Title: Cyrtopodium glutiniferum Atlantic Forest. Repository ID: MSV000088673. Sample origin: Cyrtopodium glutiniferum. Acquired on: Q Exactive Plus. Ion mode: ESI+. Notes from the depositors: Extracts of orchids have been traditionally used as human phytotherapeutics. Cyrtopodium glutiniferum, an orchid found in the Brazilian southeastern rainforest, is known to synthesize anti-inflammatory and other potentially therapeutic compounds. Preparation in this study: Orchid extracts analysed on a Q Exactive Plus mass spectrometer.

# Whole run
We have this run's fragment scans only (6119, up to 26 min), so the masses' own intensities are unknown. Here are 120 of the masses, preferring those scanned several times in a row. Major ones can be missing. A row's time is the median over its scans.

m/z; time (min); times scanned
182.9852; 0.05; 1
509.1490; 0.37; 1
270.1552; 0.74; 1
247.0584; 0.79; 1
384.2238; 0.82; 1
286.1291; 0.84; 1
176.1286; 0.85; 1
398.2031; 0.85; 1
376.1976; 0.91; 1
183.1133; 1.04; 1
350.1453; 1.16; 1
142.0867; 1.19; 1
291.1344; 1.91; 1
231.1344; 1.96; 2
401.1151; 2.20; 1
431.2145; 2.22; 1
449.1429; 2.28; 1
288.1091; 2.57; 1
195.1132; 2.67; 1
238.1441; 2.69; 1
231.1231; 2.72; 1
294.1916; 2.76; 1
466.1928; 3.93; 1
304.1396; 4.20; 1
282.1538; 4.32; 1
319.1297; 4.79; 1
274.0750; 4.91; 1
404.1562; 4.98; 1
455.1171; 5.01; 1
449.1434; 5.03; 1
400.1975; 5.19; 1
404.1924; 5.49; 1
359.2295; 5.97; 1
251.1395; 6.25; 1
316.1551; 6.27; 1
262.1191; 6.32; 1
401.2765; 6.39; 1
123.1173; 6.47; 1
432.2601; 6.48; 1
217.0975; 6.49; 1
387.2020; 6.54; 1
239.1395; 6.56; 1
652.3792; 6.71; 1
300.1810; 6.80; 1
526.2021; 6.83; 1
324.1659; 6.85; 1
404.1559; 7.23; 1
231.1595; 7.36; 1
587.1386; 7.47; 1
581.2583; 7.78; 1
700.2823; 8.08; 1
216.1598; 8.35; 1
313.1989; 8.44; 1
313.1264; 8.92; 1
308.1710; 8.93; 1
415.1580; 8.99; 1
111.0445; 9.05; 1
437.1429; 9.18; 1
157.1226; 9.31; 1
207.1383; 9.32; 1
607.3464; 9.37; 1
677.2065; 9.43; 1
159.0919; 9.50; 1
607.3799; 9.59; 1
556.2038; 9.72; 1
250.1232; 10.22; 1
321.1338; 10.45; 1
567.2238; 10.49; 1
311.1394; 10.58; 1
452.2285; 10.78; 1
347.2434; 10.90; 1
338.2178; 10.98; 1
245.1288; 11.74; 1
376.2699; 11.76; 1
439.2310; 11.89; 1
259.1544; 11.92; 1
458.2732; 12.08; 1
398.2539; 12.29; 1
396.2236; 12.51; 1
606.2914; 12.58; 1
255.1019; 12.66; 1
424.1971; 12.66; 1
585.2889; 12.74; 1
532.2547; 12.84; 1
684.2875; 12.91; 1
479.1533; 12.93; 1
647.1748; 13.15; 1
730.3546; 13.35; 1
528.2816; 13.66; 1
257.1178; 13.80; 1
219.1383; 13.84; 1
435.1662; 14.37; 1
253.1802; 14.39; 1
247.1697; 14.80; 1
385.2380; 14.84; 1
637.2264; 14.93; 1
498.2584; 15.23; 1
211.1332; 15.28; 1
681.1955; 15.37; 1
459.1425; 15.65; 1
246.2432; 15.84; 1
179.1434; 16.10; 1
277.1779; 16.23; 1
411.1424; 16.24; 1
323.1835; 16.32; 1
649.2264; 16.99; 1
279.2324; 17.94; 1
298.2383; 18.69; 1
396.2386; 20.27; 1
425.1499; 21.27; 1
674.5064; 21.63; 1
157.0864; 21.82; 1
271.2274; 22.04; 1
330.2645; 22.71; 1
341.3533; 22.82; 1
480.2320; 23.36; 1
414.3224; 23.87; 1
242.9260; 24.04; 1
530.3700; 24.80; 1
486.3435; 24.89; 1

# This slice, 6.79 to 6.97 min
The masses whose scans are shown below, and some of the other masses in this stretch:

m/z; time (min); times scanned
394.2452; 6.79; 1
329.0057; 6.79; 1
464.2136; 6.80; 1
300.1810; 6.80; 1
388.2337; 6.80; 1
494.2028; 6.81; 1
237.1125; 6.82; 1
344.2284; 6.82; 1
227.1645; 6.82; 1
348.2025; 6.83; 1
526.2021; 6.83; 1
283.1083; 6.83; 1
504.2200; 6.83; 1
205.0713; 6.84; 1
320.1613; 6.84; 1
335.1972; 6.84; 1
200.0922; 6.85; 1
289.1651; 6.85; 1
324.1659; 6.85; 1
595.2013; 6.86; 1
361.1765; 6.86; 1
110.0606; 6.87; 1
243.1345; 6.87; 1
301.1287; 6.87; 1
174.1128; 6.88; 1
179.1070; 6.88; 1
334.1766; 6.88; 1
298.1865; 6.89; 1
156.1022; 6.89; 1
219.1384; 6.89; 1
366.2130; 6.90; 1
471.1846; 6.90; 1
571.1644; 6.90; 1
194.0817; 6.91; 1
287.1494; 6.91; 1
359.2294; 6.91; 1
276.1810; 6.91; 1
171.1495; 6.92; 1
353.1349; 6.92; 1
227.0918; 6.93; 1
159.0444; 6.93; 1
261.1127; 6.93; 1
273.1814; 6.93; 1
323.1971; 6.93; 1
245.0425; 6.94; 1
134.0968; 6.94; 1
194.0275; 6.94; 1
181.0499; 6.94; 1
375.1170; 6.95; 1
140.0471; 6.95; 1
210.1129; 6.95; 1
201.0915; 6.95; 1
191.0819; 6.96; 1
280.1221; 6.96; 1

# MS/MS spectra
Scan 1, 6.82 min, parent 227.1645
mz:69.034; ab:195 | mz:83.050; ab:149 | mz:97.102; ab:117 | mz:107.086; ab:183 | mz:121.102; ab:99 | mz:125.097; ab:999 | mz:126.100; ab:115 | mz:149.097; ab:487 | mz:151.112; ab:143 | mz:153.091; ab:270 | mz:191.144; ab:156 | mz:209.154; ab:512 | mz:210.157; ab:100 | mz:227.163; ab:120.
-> The ion is C13H23O3+.
Peak formulas, by exact mass: 209.154: C13H21O2+; 191.144: C13H19O+; 153.091: C9H13O2+; 151.112: C10H15O+; 149.097: C10H13O+; 125.097: C8H13O+; 121.102: C9H13+; 107.086: C8H11+; 97.102: C7H13+; 83.050: C5H7O+; 69.034: C4H5O+

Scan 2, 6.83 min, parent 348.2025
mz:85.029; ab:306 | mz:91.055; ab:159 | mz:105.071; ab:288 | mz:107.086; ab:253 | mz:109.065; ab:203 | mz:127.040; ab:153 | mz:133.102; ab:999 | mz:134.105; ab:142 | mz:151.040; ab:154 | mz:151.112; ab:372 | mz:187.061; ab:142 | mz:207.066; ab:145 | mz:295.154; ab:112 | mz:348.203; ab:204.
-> C16H30NO7+; most likely C16H26O7 as [M+NH4]+. No structure assigned. Class: Prenol lipids.
Peak formulas, by exact mass: 348.203: C16H30NO7+ (precursor); 187.061: C8H11O5+; 151.112: C10H15O+; 151.040: C8H7O3+; 133.102: C10H13+; 127.040: C6H7O3+; 109.065: C7H9O+; 107.086: C8H11+; 105.071: C8H9+; 91.055: C7H7+; 85.029: C4H5O2+

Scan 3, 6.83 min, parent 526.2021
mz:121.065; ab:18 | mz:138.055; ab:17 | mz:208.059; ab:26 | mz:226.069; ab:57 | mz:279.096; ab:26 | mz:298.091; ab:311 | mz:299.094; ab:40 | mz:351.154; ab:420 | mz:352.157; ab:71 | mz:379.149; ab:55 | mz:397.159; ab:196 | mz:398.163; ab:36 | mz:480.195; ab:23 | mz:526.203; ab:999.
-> Ion formula probably C21H33N3NaO11+.
Peak formulas, by exact mass: 526.203: C21H33N3NaO11+ (precursor); 397.159: C16H26N2NaO8+; 379.149: C16H24N2NaO7+; 351.154: C15H24N2NaO6+; 279.096: C11H16N2NaO5+; 208.059: C8H11NNaO4+; 138.055: C7H8NO2+; 121.065: C8H9O+

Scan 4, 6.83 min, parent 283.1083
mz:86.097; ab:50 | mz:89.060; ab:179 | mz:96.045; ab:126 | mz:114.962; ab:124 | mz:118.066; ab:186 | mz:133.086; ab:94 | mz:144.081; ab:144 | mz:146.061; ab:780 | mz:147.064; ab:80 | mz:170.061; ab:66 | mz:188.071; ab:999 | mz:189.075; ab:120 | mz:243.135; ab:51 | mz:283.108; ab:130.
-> The ion is C16H15N2O3+.
Candidates for C16H15N2O3 [M]+, with the chance of each: O=C(O)C(Cc1c[nH]c2ccccc12)[n+]1cccc(O)c1 (in silico) 23%; none of these 77%
Peak formulas, by exact mass: 283.108: C16H15N2O3+ (precursor); 188.071: C11H10NO2+; 170.061: C11H8NO+; 146.061: C9H8NO+; 144.081: C10H10N+; 118.066: C8H8N+; 96.045: C5H6NO+

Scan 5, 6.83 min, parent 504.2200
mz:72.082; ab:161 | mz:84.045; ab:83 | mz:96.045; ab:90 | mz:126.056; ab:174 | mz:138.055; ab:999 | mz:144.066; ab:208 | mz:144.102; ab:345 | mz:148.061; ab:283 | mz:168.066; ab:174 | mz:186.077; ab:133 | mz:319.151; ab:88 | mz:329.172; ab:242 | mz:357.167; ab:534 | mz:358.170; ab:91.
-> C21H34N3O11+; most likely C21H33N3O11 as [M+H]+. No structure assigned.
Candidates for C21H33N3O11 [M+H]+, with the chance of each: CC(=O)NC1C2OCC(O2)C(O)C1OC(C)C(=O)NC(C(=O)NC(CCC(=O)O)C(=O)O)C(C)C (in silico) 14%; none of these 86%
Peak formulas, by exact mass: 357.167: C16H25N2O7+; 329.172: C15H25N2O6+; 319.151: C13H23N2O7+; 186.077: C8H12NO4+; 168.066: C8H10NO3+; 148.061: C5H10NO4+; 144.102: C7H14NO2+; 144.066: C6H10NO3+; 138.055: C7H8NO2+; 126.056: C6H8NO2+; 96.045: C5H6NO+; 84.045: C4H6NO+; 72.082: C4H10N+

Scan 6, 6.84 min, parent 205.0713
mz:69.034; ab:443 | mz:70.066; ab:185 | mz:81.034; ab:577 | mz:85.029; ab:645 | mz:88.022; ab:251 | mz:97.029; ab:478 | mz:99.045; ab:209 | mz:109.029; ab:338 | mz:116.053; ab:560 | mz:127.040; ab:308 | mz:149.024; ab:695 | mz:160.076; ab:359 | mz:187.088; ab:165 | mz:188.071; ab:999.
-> Fragments with one fitting formula: 127.040 C6H7O3+, 99.045 C5H7O2+, 97.029 C5H5O2+, 85.029 C4H5O2+, 81.034 C5H5O+, 70.066 C4H8N+, 69.034 C4H5O+.

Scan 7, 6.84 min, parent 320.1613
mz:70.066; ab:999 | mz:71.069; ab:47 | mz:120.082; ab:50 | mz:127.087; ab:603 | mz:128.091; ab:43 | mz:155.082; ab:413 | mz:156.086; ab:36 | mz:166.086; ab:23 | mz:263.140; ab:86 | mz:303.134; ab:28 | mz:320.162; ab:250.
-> Likely Gly-Pro-Phe, NCC(=O)N1CCCC1C(=O)NC(Cc1ccccc1)C(=O)O or a close isomer (C16H21N3O4, [M+H]+). Class: Polypeptides.
Peak formulas, by exact mass: 320.162: C16H22N3O4+ (precursor); 263.140: C14H19N2O3+; 155.082: C7H11N2O2+; 127.087: C6H11N2O+; 120.082: C8H10N+; 70.066: C4H8N+

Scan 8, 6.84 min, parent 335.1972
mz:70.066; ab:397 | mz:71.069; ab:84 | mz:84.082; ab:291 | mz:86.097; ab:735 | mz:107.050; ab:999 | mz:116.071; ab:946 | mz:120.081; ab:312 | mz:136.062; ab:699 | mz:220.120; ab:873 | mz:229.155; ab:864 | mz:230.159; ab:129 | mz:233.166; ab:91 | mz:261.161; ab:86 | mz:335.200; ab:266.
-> C18H27N2O4+; most likely C18H26N2O4 as [M+H]+. No structure assigned.
Peak formulas, by exact mass: 335.200: C18H27N2O4+ (precursor); 261.161: C15H21N2O2+; 233.166: C14H21N2O+; 229.155: C11H21N2O3+; 120.081: C8H10N+; 116.071: C5H10NO2+; 107.050: C7H7O+; 86.097: C5H12N+; 84.082: C5H10N+; 70.066: C4H8N+

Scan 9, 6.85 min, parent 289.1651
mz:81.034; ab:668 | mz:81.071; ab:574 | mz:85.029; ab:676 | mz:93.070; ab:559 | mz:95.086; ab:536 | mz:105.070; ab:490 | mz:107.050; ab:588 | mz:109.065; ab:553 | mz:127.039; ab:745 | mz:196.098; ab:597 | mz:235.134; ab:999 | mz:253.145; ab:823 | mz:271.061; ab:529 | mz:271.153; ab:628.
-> Mass differences fit 2 H2O to 253.145, 3 H2O to 235.134. Fragments with one fitting formula: 127.039 C6H7O3+, 109.065 C7H9O+, 95.086 C7H11+, 93.070 C7H9+, 85.029 C4H5O2+, 81.071 C6H9+, 81.034 C5H5O+.

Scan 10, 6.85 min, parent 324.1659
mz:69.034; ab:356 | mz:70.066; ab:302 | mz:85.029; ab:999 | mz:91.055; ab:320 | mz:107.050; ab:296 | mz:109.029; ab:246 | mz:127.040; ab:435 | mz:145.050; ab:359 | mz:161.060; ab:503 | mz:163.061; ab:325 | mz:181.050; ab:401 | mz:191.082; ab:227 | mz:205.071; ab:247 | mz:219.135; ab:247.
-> The ion is C13H26NO8+.
Peak formulas, by exact mass: 205.071: C8H13O6+; 163.061: C6H11O5+; 161.060: C10H9O2+; 145.050: C6H9O4+; 127.040: C6H7O3+; 109.029: C6H5O2+; 107.050: C7H7O+; 91.055: C7H7+; 85.029: C4H5O2+; 69.034: C4H5O+

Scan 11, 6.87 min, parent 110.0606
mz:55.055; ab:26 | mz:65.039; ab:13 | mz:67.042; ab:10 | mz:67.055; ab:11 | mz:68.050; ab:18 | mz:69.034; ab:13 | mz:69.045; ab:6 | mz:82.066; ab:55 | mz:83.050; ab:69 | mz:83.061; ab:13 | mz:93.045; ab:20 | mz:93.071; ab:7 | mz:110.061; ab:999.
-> The ion is C6H8NO+.
Peak formulas, by exact mass: 110.061: C6H8NO+ (precursor); 83.050: C5H7O+; 82.066: C5H8N+; 69.034: C4H5O+; 68.050: C4H6N+; 67.055: C5H7+; 65.039: C5H5+; 55.055: C4H7+

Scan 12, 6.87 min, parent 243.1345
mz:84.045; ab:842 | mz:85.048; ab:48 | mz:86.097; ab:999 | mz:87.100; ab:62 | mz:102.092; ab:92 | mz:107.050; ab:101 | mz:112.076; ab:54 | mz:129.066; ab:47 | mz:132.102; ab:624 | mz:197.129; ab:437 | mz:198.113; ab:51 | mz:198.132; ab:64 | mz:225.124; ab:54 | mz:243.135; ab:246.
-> Level 3: related to the [M+H]+ ion of Pyroglutamylvaline, CC(C)C(NC(=O)C1CCC(=O)N1)C(=O)O, with +CH2 (+14.0157 Da). Likely C11H18N2O4, observed as [M+H]+. Treat the relationship as a lead only.
Peak formulas, by exact mass: 243.135: C11H19N2O4+ (precursor); 225.124: C11H17N2O3+; 197.129: C10H17N2O2+; 132.102: C6H14NO2+; 129.066: C5H9N2O2+; 86.097: C5H12N+; 84.045: C4H6NO+

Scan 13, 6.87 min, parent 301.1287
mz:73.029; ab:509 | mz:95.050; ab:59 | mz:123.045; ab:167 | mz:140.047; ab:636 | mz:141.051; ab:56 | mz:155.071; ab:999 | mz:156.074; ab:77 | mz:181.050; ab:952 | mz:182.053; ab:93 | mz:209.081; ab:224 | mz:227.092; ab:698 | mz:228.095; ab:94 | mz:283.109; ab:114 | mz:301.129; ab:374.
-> C14H21O7+; most likely C14H20O7 as [M+H]+. No structure assigned. Class: Organooxygen compounds.
Candidates for C14H20O7 [M+H]+, with the chance of each: COc1cc(C(=O)CCO)cc(OC)c1OC(CO)CO (in silico) 8%; COc1cc(C(=O)CCOCC(O)CO)cc(OC)c1O (in silico) 6%; none of these 86%
Peak formulas, by exact mass: 301.129: C14H21O7+ (precursor); 227.092: C11H15O5+; 209.081: C11H13O4+; 181.050: C9H9O4+; 155.071: C8H11O3+; 140.047: C7H8O3+•; 123.045: C7H7O2+; 95.050: C6H7O+; 73.029: C3H5O2+

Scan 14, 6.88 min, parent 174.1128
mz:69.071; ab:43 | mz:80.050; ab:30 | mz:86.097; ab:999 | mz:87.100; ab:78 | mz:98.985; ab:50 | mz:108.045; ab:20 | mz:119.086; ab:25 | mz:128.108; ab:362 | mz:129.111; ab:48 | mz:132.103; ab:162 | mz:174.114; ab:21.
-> N-acetyl-l-leucine, C8H15NO3, [M+H]+, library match (level 2). SMILES CC(=O)NC(CC(C)C)C(=O)O Ambiguous: N-Acetyl-D-allo-isoleucine (CCC(C)C(NC(C)=O)C(=O)O) fits too.
Peak formulas, by exact mass: 174.114: C8H16NO3+ (precursor); 132.103: C6H14NO2+; 128.108: C7H14NO+; 86.097: C5H12N+

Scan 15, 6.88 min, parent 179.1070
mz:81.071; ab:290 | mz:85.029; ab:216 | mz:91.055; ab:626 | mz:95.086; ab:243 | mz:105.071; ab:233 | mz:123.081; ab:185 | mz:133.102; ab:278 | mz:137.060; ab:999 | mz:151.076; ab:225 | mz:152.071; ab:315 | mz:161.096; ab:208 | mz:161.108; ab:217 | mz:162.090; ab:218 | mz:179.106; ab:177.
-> C11H15O2+; most likely C11H14O2 as [M+H]+. No structure assigned.
Peak formulas, by exact mass: 179.106: C11H15O2+ (precursor); 161.096: C11H13O+; 151.076: C9H11O2+; 137.060: C8H9O2+; 133.102: C10H13+; 123.081: C8H11O+; 105.071: C8H9+; 95.086: C7H11+; 91.055: C7H7+; 85.029: C4H5O2+; 81.071: C6H9+

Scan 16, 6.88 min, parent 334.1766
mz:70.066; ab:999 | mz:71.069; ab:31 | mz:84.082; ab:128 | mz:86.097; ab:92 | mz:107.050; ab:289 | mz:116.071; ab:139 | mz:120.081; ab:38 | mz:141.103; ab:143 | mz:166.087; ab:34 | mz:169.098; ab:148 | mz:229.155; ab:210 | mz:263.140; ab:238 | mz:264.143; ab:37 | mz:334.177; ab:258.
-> C17H24N3O4+; most likely C17H23N3O4 as [M+H]+. No structure assigned.
Peak formulas, by exact mass: 334.177: C17H24N3O4+ (precursor); 263.140: C14H19N2O3+; 229.155: C11H21N2O3+; 169.098: C8H13N2O2+; 141.103: C7H13N2O+; 116.071: C5H10NO2+; 107.050: C7H7O+; 86.097: C5H12N+; 84.082: C5H10N+; 70.066: C4H8N+

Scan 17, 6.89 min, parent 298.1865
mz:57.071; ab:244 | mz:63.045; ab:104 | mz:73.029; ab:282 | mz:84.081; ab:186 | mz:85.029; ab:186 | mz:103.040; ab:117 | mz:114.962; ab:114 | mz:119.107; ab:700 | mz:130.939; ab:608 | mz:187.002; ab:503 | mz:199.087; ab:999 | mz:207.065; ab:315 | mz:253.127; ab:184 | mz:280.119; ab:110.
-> Fragments with one fitting formula: 119.107 C6H15O2+, 85.029 C4H5O2+, 84.081 C5H10N+, 73.029 C3H5O2+, 63.045 C2H7O2+, 57.071 C4H9+.

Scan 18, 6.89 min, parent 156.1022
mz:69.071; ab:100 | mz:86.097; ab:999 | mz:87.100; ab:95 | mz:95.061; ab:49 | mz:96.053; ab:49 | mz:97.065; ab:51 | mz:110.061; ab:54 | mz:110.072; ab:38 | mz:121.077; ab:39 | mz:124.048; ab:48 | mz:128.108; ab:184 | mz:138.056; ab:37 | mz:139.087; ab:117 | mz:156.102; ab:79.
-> C8H14NO2+; most likely C8H13NO2 as [M+H]+. No structure assigned.
Peak formulas, by exact mass: 156.102: C8H14NO2+ (precursor); 128.108: C7H14NO+; 110.061: C6H8NO+; 97.065: C6H9O+; 86.097: C5H12N+; 69.071: C5H9+

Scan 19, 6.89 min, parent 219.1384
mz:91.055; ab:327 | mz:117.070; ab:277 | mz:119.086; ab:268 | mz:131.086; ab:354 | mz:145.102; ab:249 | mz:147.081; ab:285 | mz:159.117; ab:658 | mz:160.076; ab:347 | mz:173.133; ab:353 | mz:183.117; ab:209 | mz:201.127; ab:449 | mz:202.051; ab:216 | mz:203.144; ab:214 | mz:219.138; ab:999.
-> The ion is C14H19O2+.
Peak formulas, by exact mass: 219.138: C14H19O2+ (precursor); 183.117: C14H15+; 173.133: C13H17+; 159.117: C12H15+; 147.081: C10H11O+; 145.102: C11H13+; 131.086: C10H11+; 119.086: C9H11+; 117.070: C9H9+; 91.055: C7H7+

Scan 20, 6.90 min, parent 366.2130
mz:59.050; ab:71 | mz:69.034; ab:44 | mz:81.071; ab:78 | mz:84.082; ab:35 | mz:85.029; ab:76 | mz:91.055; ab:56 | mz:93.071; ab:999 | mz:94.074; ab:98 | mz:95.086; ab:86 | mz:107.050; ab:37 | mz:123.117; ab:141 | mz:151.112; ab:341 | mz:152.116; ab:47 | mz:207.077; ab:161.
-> C16H32NO8+; most likely C16H28O8 as [M+NH4]+. No structure assigned. Class: Prenol lipids.
Peak formulas, by exact mass: 151.112: C10H15O+; 123.117: C9H15+; 95.086: C7H11+; 93.071: C7H9+; 91.055: C7H7+; 85.029: C4H5O2+; 81.071: C6H9+; 69.034: C4H5O+; 59.050: C3H7O+

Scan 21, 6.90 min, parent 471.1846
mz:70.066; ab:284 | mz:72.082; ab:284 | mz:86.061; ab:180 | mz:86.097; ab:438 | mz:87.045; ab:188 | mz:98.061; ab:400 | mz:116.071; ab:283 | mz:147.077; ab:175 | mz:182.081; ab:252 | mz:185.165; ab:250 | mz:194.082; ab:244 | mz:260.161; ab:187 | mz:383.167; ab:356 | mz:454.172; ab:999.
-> Fragments with one fitting formula: 116.071 C5H10NO2+, 98.061 C5H8NO+, 87.045 C4H7O2+, 86.097 C5H12N+, 86.061 C4H8NO+, 72.082 C4H10N+.

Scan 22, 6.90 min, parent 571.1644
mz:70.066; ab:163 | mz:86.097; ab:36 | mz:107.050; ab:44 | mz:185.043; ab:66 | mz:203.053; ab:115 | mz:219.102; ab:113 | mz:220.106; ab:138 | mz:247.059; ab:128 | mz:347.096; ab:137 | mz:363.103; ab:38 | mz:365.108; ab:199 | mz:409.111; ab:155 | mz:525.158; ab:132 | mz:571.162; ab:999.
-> Mass differences fit C12H20O10 to 247.059. Fragments with one fitting formula: 107.050 C7H7O+, 86.097 C5H12N+, 70.066 C4H8N+.

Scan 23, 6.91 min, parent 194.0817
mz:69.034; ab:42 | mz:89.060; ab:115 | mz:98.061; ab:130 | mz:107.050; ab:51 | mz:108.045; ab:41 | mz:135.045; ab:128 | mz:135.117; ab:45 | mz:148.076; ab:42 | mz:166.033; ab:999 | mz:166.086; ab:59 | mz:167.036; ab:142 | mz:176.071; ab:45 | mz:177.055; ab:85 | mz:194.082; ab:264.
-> C10H12NO3+; most likely C10H11NO3 as [M+H]+. No structure assigned.

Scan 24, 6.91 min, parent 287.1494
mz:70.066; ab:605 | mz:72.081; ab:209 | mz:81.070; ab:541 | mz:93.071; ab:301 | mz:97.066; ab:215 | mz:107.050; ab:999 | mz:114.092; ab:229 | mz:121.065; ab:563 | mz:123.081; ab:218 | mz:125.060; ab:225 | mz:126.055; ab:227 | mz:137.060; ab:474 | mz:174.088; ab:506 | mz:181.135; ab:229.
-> Fragments with one fitting formula: 126.055 C6H8NO2+, 125.060 C7H9O2+, 123.081 C8H11O+, 121.065 C8H9O+, 114.092 C6H12NO+, 107.050 C7H7O+, 97.066 C6H9O+, 93.071 C7H9+, 81.070 C6H9+, 72.081 C4H10N+, 70.066 C4H8N+.

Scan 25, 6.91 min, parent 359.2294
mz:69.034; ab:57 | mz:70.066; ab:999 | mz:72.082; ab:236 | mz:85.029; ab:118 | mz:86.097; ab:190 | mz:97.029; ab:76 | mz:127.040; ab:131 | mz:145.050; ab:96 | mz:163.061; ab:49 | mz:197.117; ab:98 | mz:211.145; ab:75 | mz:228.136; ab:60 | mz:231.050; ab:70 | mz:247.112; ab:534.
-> C16H31N4O5+; most likely C16H30N4O5 as [M+H]+. No structure assigned. This scan alone may not settle the call.
Peak formulas, by exact mass: 211.145: C11H19N2O2+; 163.061: C6H11O5+; 145.050: C6H9O4+; 127.040: C6H7O3+; 97.029: C5H5O2+; 86.097: C5H12N+; 85.029: C4H5O2+; 72.082: C4H10N+; 70.066: C4H8N+; 69.034: C4H5O+

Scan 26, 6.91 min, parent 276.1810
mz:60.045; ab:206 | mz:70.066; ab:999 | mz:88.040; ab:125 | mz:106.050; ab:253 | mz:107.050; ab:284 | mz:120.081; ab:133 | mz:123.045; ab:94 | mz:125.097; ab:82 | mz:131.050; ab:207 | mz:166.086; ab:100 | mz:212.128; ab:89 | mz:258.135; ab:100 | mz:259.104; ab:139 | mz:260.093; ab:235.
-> C13H26NO5+; most likely C13H25NO5 as [M+H]+. No structure assigned.
Peak formulas, by exact mass: 212.128: C11H18NO3+; 131.050: C9H7O+; 125.097: C8H13O+; 123.045: C7H7O2+; 120.081: C8H10N+; 107.050: C7H7O+; 106.050: C3H8NO3+; 88.040: C3H6NO2+; 70.066: C4H8N+; 60.045: C2H6NO+

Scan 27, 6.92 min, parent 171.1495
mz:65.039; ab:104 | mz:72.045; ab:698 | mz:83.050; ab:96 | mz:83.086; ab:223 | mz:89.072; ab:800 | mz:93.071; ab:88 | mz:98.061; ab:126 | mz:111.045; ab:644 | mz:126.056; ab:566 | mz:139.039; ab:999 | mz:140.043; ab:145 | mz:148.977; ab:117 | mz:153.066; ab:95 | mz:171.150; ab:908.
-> C9H19N2O+; most likely C9H18N2O as [M+H]+. No structure assigned.

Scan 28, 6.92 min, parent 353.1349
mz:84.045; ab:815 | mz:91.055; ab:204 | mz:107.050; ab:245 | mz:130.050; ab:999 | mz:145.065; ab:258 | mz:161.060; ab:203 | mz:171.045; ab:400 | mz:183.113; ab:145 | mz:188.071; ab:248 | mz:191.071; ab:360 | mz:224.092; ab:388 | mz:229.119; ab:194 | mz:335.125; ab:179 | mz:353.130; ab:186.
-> C16H21N2O7+; most likely C16H20N2O7 as [M+H]+. No structure assigned. Class: Carboxylic acids and derivatives.
Peak formulas, by exact mass: 335.125: C16H19N2O6+; 229.119: C10H17N2O4+; 224.092: C11H14NO4+; 191.071: C11H11O3+; 188.071: C11H10NO2+; 183.113: C9H15N2O2+; 171.045: C11H7O2+; 161.060: C10H9O2+; 145.065: C10H9O+; 130.050: C5H8NO3+; 107.050: C7H7O+; 91.055: C7H7+; 84.045: C4H6NO+

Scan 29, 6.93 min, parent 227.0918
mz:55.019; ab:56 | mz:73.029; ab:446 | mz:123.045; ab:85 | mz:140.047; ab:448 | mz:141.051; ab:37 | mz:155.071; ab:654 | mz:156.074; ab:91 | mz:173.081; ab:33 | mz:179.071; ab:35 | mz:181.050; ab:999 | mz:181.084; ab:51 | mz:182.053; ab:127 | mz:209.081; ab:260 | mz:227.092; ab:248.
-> The ion is C11H15O5+. Class: Organooxygen compounds.
Peak formulas, by exact mass: 227.092: C11H15O5+ (precursor); 209.081: C11H13O4+; 181.050: C9H9O4+; 155.071: C8H11O3+; 140.047: C7H8O3+•; 123.045: C7H7O2+; 73.029: C3H5O2+; 55.019: C3H3O+

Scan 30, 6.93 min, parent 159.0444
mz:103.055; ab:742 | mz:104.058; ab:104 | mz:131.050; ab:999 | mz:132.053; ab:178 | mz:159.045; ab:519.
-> The ion is C10H7O2+.
Peak formulas, by exact mass: 159.045: C10H7O2+ (precursor); 131.050: C9H7O+; 103.055: C8H7+

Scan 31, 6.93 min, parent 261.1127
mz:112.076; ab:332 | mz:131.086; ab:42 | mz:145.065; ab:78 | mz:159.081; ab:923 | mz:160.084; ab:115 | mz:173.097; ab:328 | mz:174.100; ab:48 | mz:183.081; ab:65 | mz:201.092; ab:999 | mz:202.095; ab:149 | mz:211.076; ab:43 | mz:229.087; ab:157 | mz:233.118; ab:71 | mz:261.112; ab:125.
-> The ion is C15H17O4+.
Peak formulas, by exact mass: 261.112: C15H17O4+ (precursor); 233.118: C14H17O3+; 229.087: C14H13O3+; 211.076: C14H11O2+; 201.092: C13H13O2+; 183.081: C13H11O+; 173.097: C12H13O+; 159.081: C11H11O+; 145.065: C10H9O+; 131.086: C10H11+

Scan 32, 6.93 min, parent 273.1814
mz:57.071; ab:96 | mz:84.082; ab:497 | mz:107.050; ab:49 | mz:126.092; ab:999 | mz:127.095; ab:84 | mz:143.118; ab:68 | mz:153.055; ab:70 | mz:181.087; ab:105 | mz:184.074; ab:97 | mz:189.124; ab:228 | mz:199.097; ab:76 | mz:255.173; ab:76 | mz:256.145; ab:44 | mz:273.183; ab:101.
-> C13H25N2O4+; most likely C13H24N2O4 as [M+H]+. No structure assigned. Class: Carboxylic acids and derivatives.
Candidates for C13H24N2O4 [M+H]+, with the chance of each: CCCCC(=O)NC(CCCCNC(C)=O)C(=O)O (in silico) 15%; 2-acetamido-6-(pentanoylamino)hexanoic acid, CCCCC(=O)NCCCCC(NC(C)=O)C(=O)O 10%; CC(=O)NCCCCC(NC(=O)CC(C)C)C(=O)O (in silico) 3%; none of these 72%
Peak formulas, by exact mass: 273.183: C13H25N2O4+ (precursor); 199.097: C10H15O4+; 189.124: C8H17N2O3+; 181.087: C10H13O3+; 143.118: C7H15N2O+; 126.092: C7H12NO+; 107.050: C7H7O+; 84.082: C5H10N+; 57.071: C4H9+

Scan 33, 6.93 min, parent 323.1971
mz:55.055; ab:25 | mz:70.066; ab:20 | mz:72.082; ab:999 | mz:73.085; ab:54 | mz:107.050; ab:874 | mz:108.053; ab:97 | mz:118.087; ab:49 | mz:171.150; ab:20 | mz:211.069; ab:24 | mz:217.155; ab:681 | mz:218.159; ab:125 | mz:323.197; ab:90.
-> C17H27N2O4+; most likely C17H26N2O4 as [M+H]+. No structure assigned. Class: Carboxylic acids and derivatives.
Peak formulas, by exact mass: 323.197: C17H27N2O4+ (precursor); 217.155: C10H21N2O3+; 118.087: C5H12NO2+; 107.050: C7H7O+; 72.082: C4H10N+

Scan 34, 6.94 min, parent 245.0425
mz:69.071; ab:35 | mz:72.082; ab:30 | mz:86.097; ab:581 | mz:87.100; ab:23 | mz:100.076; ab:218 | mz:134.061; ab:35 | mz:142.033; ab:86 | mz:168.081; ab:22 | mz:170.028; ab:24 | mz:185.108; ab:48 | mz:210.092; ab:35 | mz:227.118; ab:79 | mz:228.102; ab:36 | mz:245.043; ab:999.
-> Fragments with one fitting formula: 100.076 C5H10NO+. Ranked ion formulas (unconfirmed): C9H13N2O2S2+ 0.30.

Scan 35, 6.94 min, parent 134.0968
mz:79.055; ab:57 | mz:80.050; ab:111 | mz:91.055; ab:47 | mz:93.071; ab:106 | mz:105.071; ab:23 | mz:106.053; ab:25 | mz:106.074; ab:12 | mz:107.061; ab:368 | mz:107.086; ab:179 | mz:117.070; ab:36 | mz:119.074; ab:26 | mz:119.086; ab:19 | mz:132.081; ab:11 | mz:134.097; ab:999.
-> The ion is C9H12N+.
Peak formulas, by exact mass: 134.097: C9H12N+ (precursor); 117.070: C9H9+; 107.086: C8H11+; 105.071: C8H9+; 93.071: C7H9+; 91.055: C7H7+; 80.050: C5H6N+; 79.055: C6H7+

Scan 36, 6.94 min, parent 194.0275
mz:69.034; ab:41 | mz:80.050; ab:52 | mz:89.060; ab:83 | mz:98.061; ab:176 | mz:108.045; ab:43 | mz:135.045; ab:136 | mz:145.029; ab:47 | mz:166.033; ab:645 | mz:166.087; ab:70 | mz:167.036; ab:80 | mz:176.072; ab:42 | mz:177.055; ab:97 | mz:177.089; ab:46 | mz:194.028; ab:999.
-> Mass differences fit CO to 166.033. Ranked ion formulas (unconfirmed): C9H8NO2S+ 0.91. If C9H8NO2S+: assigned product ions: 166.033 C8H8NOS+, 145.029 C9H5O2+, 135.045 C8H7O2+, 108.045 C6H6NO+, 80.050 C5H6N+, 69.034 C4H5O+.

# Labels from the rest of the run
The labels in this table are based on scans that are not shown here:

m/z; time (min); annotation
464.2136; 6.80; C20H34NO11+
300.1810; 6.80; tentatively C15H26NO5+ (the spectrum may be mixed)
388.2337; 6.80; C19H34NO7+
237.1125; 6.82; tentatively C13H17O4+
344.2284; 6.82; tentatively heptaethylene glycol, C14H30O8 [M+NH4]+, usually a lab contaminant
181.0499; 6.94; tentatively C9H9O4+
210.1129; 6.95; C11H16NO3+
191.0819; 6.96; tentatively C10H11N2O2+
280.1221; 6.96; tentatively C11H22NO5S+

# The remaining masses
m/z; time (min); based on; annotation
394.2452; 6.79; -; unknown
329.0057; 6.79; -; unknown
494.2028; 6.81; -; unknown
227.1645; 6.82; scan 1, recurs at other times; C13H23O3+ (perhaps background, or a peak's tail)
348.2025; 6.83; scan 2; probably C16H26O7 [M+NH4]+
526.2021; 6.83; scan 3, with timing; probably [M+Na]+ of the molecule that gives 504.2200 (C21H33N3O11)
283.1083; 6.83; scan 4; C16H15N2O3+
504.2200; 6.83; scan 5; probably C21H33N3O11 [M+H]+
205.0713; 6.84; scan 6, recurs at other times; unknown (perhaps background, or a peak's tail)
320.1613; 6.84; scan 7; likely Gly-Pro-Phe or an isomer, C16H21N3O4 [M+H]+
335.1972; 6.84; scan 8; probably C18H26N2O4 [M+H]+
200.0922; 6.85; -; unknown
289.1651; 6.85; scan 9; unknown
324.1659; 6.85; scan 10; C13H26NO8+
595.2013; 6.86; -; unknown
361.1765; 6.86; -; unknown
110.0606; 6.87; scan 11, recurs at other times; C6H8NO+ (perhaps background, or a peak's tail)
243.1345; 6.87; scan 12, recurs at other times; probably C11H18N2O4 [M+H]+ (perhaps background, or a peak's tail)
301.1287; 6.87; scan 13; probably C14H20O7 [M+H]+
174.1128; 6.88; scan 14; putatively N-acetyl-l-leucine or an isomer, C8H15NO3 [M+H]+
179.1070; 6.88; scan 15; probably C11H14O2 [M+H]+
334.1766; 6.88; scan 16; probably C17H23N3O4 [M+H]+
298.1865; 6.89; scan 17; unknown
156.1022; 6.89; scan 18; probably C8H13NO2 [M+H]+
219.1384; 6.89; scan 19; C14H19O2+
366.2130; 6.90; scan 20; probably C16H28O8 [M+NH4]+
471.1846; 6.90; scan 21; unknown
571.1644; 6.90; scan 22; unknown
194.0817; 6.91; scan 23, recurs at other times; probably C10H11NO3 [M+H]+ (perhaps background, or a peak's tail)
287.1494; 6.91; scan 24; unknown
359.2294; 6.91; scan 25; probably C16H30N4O5 [M+H]+
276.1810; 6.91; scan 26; probably C13H25NO5 [M+H]+
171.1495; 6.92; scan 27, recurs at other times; probably C9H18N2O [M+H]+ (perhaps background, or a peak's tail)
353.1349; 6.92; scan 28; probably C16H20N2O7 [M+H]+
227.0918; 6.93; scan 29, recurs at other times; C11H15O5+ (perhaps background, or a peak's tail)
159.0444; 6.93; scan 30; C10H7O2+
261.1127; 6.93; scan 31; C15H17O4+
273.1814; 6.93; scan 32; probably C13H24N2O4 [M+H]+
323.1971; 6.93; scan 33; probably C17H26N2O4 [M+H]+
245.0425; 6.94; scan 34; unknown
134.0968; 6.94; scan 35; C9H12N+
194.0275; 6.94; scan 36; unknown
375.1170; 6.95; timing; probably [M+Na]+ of the molecule that gives 353.1349 (C16H20N2O7)
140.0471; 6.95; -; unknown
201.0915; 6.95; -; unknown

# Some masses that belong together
- At 6.83 min, 2 masses probably come from one molecule, C21H33N3O11: 504.2200 [M+H]+ and 526.2021 [M+Na]+.
- At 6.92 min, 2 masses probably come from one molecule, C16H20N2O7: 353.1349 [M+H]+ and 375.1170 [M+Na]+.